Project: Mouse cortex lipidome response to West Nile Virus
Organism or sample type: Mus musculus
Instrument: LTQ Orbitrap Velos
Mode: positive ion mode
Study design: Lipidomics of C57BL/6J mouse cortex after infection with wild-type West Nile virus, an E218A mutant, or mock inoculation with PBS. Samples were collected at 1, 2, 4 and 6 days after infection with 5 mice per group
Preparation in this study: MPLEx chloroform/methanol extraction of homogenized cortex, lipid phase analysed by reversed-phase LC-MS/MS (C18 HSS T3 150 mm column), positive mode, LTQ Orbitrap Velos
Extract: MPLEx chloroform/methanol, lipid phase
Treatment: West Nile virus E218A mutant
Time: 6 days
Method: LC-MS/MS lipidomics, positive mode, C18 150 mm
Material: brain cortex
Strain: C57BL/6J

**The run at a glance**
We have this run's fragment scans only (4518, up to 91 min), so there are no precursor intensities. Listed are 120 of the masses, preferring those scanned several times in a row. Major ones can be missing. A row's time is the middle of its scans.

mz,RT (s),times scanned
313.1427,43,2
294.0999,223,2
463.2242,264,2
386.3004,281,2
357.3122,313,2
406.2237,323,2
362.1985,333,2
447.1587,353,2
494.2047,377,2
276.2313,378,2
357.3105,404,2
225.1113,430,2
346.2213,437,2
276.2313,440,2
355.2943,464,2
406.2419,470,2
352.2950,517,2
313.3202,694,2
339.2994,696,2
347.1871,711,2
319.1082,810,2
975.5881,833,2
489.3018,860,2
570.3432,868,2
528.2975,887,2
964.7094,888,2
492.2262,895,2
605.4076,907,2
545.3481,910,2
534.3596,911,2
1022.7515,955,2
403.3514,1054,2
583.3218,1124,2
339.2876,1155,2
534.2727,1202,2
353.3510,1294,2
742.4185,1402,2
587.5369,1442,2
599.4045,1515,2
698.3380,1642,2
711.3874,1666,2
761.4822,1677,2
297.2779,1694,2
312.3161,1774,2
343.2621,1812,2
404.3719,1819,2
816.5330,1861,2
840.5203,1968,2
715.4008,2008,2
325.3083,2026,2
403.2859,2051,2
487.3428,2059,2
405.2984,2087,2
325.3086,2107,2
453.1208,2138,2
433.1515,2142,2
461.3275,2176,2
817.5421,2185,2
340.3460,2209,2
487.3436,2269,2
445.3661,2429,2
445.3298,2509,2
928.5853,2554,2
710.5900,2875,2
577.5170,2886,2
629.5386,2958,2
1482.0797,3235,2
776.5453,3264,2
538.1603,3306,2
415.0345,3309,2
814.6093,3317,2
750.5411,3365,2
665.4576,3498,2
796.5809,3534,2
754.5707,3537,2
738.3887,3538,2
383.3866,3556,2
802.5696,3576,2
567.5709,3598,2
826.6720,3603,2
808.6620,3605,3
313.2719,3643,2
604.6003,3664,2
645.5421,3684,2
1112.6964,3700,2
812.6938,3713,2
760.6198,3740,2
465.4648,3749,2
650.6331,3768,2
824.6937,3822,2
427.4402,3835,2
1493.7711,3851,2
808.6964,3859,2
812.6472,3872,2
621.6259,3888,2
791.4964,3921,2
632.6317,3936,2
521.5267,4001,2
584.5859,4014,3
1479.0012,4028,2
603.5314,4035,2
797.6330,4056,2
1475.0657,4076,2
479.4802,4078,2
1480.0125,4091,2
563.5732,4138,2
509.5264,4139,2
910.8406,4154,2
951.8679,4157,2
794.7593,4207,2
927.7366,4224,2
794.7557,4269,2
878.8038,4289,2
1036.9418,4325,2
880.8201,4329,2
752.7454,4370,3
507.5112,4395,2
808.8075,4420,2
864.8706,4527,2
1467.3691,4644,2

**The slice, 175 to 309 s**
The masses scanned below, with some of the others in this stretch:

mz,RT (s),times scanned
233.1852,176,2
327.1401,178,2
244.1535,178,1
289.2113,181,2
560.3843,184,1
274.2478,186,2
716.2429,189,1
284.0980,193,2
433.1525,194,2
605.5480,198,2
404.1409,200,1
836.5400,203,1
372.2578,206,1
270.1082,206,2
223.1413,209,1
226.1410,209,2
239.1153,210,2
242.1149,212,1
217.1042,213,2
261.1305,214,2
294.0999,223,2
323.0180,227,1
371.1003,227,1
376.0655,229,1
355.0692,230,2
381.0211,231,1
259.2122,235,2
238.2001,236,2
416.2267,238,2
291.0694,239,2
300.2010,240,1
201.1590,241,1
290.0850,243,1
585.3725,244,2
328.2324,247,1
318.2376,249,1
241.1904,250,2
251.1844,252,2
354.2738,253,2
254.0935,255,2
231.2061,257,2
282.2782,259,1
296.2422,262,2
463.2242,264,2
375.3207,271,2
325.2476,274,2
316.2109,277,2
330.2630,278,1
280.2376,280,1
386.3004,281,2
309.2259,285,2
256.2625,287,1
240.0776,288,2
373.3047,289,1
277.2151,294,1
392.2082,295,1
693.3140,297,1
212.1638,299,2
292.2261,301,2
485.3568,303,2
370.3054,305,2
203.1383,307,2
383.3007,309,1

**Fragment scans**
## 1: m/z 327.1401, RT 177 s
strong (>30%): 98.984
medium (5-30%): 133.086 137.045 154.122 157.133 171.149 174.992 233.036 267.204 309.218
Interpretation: By mass alone: 133.086 C6H13O3+. Possible markers: 133.086 (polyethylene glycol unit).

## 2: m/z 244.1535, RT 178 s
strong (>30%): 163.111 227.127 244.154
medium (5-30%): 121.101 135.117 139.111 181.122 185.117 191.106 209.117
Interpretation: Composition C12H22NO4+; not identified further. Confidence 1.00.
Peaks: 244.154 C12H22NO4+ precursor; 227.127 C12H19O4+; 209.117 C12H17O3+; 191.106 C12H15O2+; 185.117 C10H17O3+; 181.122 C11H17O2+; 163.111 C11H15O+; 139.111 C9H15O+; 135.117 C10H15+; 121.101 C9H13+

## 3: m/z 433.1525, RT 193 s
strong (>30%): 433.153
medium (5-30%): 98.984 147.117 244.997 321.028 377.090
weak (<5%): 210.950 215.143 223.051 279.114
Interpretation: Losses from the precursor: C4H8 to 377.090. By mass alone: 147.117 C11H15+. Formula candidates: C24H27NaO4P+, score 0.09.

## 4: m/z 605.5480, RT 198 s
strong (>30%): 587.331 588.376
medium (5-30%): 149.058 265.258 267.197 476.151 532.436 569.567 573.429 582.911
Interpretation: Composition C39H73O4+; not identified further. A better scan would help confirm this. Much of the strong signal is not assigned to this ion.

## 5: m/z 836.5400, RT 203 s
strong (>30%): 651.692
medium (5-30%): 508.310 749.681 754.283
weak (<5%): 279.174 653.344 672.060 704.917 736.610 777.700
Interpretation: Ion formula probably C46H79NO10P+. Much of the strong signal is not assigned to this ion.

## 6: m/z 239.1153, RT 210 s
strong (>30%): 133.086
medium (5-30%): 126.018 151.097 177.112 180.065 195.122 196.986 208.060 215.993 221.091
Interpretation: By mass alone: 133.086 C6H13O3+, 126.018 C5H4NO3+. Possible markers: 133.086 (polyethylene glycol unit).

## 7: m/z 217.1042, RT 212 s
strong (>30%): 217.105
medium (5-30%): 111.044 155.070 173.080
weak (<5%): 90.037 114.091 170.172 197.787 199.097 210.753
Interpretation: Formula candidates: C8H18NaO5+, score 0.29.

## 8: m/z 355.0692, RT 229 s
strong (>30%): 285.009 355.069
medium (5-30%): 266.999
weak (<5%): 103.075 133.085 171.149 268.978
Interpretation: Reads as siloxane background ion. Confidence 0.95.

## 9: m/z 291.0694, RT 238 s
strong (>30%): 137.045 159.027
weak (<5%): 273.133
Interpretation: Ion formula probably C10H12N4NaO5+. Confidence 0.51.
Candidates for C10H12N4O5 [M+Na]+, with the chance of each: Inosine, O=c1nc[nH]c2c1ncn2C1OC(CO)C(O)C1O (41%); something else (59%)
Peaks: 159.027 C5H4N4NaO+; 137.045 C5H5N4O+

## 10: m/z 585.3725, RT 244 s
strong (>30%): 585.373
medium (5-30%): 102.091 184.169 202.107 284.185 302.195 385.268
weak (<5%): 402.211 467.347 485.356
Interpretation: Likely formula C30H52N2O9 ([M+H]+, ion C30H53N2O9+). Confidence 0.72.
Peaks: 585.373 C30H53N2O9+ precursor; 485.356 C26H49N2O6+; 467.347 C26H47N2O5+; 402.211 C19H32NO8+; 385.268 C20H37N2O5+; 302.195 C15H28NO5+; 284.185 C15H26NO4+; 202.107 C9H16NO4+; 184.169 C11H22NO+; 102.091 C5H12NO+

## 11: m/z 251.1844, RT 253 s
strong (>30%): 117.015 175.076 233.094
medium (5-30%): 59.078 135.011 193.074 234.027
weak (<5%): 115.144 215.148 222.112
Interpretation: Ion formula probably C12H27O5+. A better scan would help confirm this. Much of the strong signal is not assigned to this ion.

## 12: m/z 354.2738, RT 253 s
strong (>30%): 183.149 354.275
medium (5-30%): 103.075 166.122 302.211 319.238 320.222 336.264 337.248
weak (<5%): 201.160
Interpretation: Likely formula C19H35N3O3 ([M+H]+, ion C19H36N3O3+). Confidence 0.86.
Peaks: 354.275 C19H36N3O3+ precursor; 337.248 C19H33N2O3+; 336.264 C19H34N3O2+; 319.238 C19H31N2O2+; 201.160 C10H21N2O2+; 183.149 C10H19N2O+; 166.122 C10H16NO+; 103.075 C5H11O2+

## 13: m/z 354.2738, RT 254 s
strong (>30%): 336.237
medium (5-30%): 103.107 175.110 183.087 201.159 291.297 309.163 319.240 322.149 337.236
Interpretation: Composition C19H36N3O3+; not identified further. A better scan would help confirm this. Much of the strong signal is not assigned to this ion.

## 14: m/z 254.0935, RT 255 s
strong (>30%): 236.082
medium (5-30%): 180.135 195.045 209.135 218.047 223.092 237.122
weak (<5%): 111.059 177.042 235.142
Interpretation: Composition C13H17ClNO2+; not identified further. A better scan would help confirm this.

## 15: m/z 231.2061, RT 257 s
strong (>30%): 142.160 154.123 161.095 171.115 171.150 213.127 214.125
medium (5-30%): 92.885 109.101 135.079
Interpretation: Ion formula probably C12H27N2O2+. A better scan would help confirm this.

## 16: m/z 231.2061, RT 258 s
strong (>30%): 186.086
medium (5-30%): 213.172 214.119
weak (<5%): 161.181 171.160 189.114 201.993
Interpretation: Composition C12H27N2O2+; not identified further. A better scan would help confirm this. Much of the strong signal is not assigned to this ion.

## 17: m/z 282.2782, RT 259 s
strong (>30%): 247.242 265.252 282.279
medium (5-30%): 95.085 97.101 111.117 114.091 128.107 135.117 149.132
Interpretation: A weak lead: FA 18:1 amide, C18H35NO, [M+H]+. Confidence 0.50.
Peaks: 282.279 C18H36NO+ precursor; 265.252 C18H33O+; 247.242 C18H31+; 149.132 C11H17+; 135.117 C10H15+; 128.107 C7H14NO+; 114.091 C6H12NO+; 111.117 C8H15+; 97.101 C7H13+; 95.085 C7H11+

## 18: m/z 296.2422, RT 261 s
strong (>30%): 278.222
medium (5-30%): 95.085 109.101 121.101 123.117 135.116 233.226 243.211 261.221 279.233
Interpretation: By mass alone: 123.117 C9H15+, 109.101 C8H13+, 95.085 C7H11+.

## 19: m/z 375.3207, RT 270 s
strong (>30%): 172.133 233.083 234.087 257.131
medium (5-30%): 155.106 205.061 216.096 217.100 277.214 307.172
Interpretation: By mass alone: 155.106 C9H15O2+.

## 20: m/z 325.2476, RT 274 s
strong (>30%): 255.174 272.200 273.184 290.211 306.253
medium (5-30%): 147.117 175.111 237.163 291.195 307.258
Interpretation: Losses from the precursor: H2O + NH3 to 290.211. By mass alone: 147.117 C11H15+.

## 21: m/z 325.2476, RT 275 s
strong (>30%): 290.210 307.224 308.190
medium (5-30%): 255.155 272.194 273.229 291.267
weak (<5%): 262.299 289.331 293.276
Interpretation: Ion formula probably C18H33N2O3+. This ion alone may not settle the call.

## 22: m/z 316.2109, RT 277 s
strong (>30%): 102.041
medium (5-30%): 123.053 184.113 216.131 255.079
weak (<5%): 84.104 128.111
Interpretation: Composition C16H30NO5+; not identified further. A better scan would help confirm this. Much of the strong signal is not assigned to this ion.

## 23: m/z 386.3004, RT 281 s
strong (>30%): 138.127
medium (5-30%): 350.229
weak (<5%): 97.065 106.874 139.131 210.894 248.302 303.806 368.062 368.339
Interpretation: By mass alone: 138.127 C9H16N+. Formula candidates: C20H40N3O4+, score 0.13.

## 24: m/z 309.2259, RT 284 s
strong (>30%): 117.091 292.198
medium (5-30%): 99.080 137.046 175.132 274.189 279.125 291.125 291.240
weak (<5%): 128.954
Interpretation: Ion formula probably C15H33O6+. The call may need more than this one scan.

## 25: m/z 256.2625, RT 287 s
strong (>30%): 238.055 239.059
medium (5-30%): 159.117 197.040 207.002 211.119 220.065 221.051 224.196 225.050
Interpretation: Ion formula probably C16H34NO+. Much of the strong signal is not assigned to this ion.

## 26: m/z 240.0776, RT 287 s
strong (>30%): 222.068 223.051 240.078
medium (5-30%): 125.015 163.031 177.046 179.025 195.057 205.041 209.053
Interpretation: [M+H]+ of C12H14ClNO2, probably Hydroxynorketamine, NC1(c2ccccc2Cl)CCCC(O)C1=O. Confidence 0.72. Class: Benzene and substituted derivatives.
Candidates for C12H14ClNO2 [M+H]+, with the chance of each: Hydroxynorketamine, NC1(c2ccccc2Cl)CCCC(O)C1=O (72%); 2-amino-2-(2-chlorophenyl)-5-hydroxycyclohexan-1-one, NC1(c2ccccc2Cl)CCC(O)CC1=O (5%); something else (23%)
Peaks: 240.078 C12H15ClNO2+ precursor; 223.051 C12H12ClO2+; 222.068 C12H13ClNO+; 205.041 C12H10ClO+; 195.057 C11H12ClO+; 179.025 C10H8ClO+; 177.046 C11H10Cl+; 163.031 C10H8Cl+; 125.015 C7H6Cl+ chlorobenzyl

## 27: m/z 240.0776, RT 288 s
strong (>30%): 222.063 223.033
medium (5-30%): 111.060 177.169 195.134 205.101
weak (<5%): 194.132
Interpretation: Composition C12H15ClNO2+; not identified further. A better scan would help confirm this. Much of the strong signal is not assigned to this ion.

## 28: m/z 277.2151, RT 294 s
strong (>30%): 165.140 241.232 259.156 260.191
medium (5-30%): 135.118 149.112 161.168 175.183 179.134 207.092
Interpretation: Composition C18H29O2+; not identified further. A better scan would help confirm this. Much of the strong signal is not assigned to this ion.

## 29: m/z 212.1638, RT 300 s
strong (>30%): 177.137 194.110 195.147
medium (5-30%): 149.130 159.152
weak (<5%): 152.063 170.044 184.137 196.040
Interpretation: Ion formula probably C12H22NO2+. Much of the strong signal is not assigned to this ion.

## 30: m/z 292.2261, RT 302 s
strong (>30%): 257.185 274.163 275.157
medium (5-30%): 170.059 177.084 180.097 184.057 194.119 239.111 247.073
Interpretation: Ion formula probably C18H30NO2+. Much of the strong signal is not assigned to this ion.

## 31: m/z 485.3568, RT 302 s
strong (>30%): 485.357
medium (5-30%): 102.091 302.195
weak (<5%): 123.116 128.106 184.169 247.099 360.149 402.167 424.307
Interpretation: [M+H]+ of C26H48N2O6, probably CC1(C)CC(OC(=O)CCC(=O)OC2CC(C)(C)N(CCO)C(C)(C)C2)CC(C)(C)N1CCO. Confidence 0.71. Class: Piperidines.
Candidates for C26H48N2O6 [M+H]+, with the chance of each: CC1(C)CC(OC(=O)CCC(=O)OC2CC(C)(C)N(CCO)C(C)(C)C2)CC(C)(C)N1CCO (71%); CCON1C(C)(C)CC(OC(=O)CCC(=O)OC2CC(C)(C)N(OCC)C(C)(C)C2)CC1(C)C (4%); something else (25%)
Peaks: 485.357 C26H49N2O6+ precursor; 302.195 C15H28NO5+ from *OC(=O)CCC(=O)OC1CC(C)(C)N(CCO)C(C)(C)C1; 184.169 C11H22NO+ from *C1CC(C)(C)N(CCO)C(C)(C)C1; 123.116 C9H15+; 102.091 C5H12NO+

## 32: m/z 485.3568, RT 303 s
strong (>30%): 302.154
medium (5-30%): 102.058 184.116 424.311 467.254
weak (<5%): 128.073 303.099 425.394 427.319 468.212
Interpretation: Composition C26H49N2O6+; not identified further. A better scan would help confirm this. Much of the strong signal is not assigned to this ion.

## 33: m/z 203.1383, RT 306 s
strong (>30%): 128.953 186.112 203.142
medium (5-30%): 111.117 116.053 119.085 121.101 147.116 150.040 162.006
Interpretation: Losses from the precursor: NH3 to 186.112. By mass alone: 121.101 C9H13+.

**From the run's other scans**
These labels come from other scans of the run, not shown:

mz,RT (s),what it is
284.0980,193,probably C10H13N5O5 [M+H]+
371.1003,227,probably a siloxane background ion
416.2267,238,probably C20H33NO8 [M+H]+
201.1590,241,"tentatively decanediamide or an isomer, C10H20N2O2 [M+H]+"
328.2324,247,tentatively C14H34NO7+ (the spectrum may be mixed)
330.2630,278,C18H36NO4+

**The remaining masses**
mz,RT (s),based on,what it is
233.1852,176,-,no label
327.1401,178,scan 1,no label
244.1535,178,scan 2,C12H22NO4+
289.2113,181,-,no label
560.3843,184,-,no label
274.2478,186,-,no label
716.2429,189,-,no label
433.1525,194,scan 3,no label
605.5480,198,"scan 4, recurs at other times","probably C39H73O4+ (the spectrum may be mixed) (perhaps background, or a peak's tail)"
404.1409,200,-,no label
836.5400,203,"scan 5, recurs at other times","tentatively C46H79NO10P+ (the spectrum may be mixed) (perhaps background, or a peak's tail)"
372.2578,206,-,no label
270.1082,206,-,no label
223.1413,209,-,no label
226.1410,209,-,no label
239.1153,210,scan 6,no label
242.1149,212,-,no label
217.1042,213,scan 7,no label
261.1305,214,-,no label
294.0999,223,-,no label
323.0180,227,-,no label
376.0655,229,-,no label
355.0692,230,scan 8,probably a siloxane background ion
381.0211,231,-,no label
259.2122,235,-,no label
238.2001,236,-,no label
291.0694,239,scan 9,tentatively C10H12N4NaO5+
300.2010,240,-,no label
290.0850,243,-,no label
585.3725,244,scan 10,probably C30H52N2O9 [M+H]+
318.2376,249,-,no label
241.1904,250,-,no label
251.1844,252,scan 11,tentatively C12H27O5+ (the spectrum may be mixed)
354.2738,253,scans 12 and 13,probably C19H35N3O3 [M+H]+
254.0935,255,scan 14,probably C13H17ClNO2+
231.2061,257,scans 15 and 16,tentatively C12H27N2O2+
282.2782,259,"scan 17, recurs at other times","tentatively FA 18:1 amide, C18H35NO [M+H]+, usually a lab contaminant (perhaps background, or a peak's tail)"
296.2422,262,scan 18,no label
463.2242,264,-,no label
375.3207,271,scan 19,no label
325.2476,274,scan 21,tentatively C18H33N2O3+
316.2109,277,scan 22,probably C16H30NO5+ (the spectrum may be mixed)
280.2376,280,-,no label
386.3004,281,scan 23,no label
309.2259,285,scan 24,tentatively C15H33O6+
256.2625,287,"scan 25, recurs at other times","tentatively C16H34NO+ (the spectrum may be mixed) (perhaps background, or a peak's tail)"
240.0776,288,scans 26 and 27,"likely Hydroxynorketamine, C12H14ClNO2 [M+H]+"
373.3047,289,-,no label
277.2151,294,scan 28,probably C18H29O2+ (the spectrum may be mixed)
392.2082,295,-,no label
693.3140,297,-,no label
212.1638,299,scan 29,tentatively C12H22NO2+ (the spectrum may be mixed)
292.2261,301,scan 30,tentatively C18H30NO2+ (the spectrum may be mixed)
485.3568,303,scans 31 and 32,"likely CC1(C)CC(OC(=O)CCC(=O)OC2CC(C)(C)N(CCO)C(C)(C)C2)CC(C)(C)N1CCO, C26H48N2O6 [M+H]+, usually a lab contaminant"
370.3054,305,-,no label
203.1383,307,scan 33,no label
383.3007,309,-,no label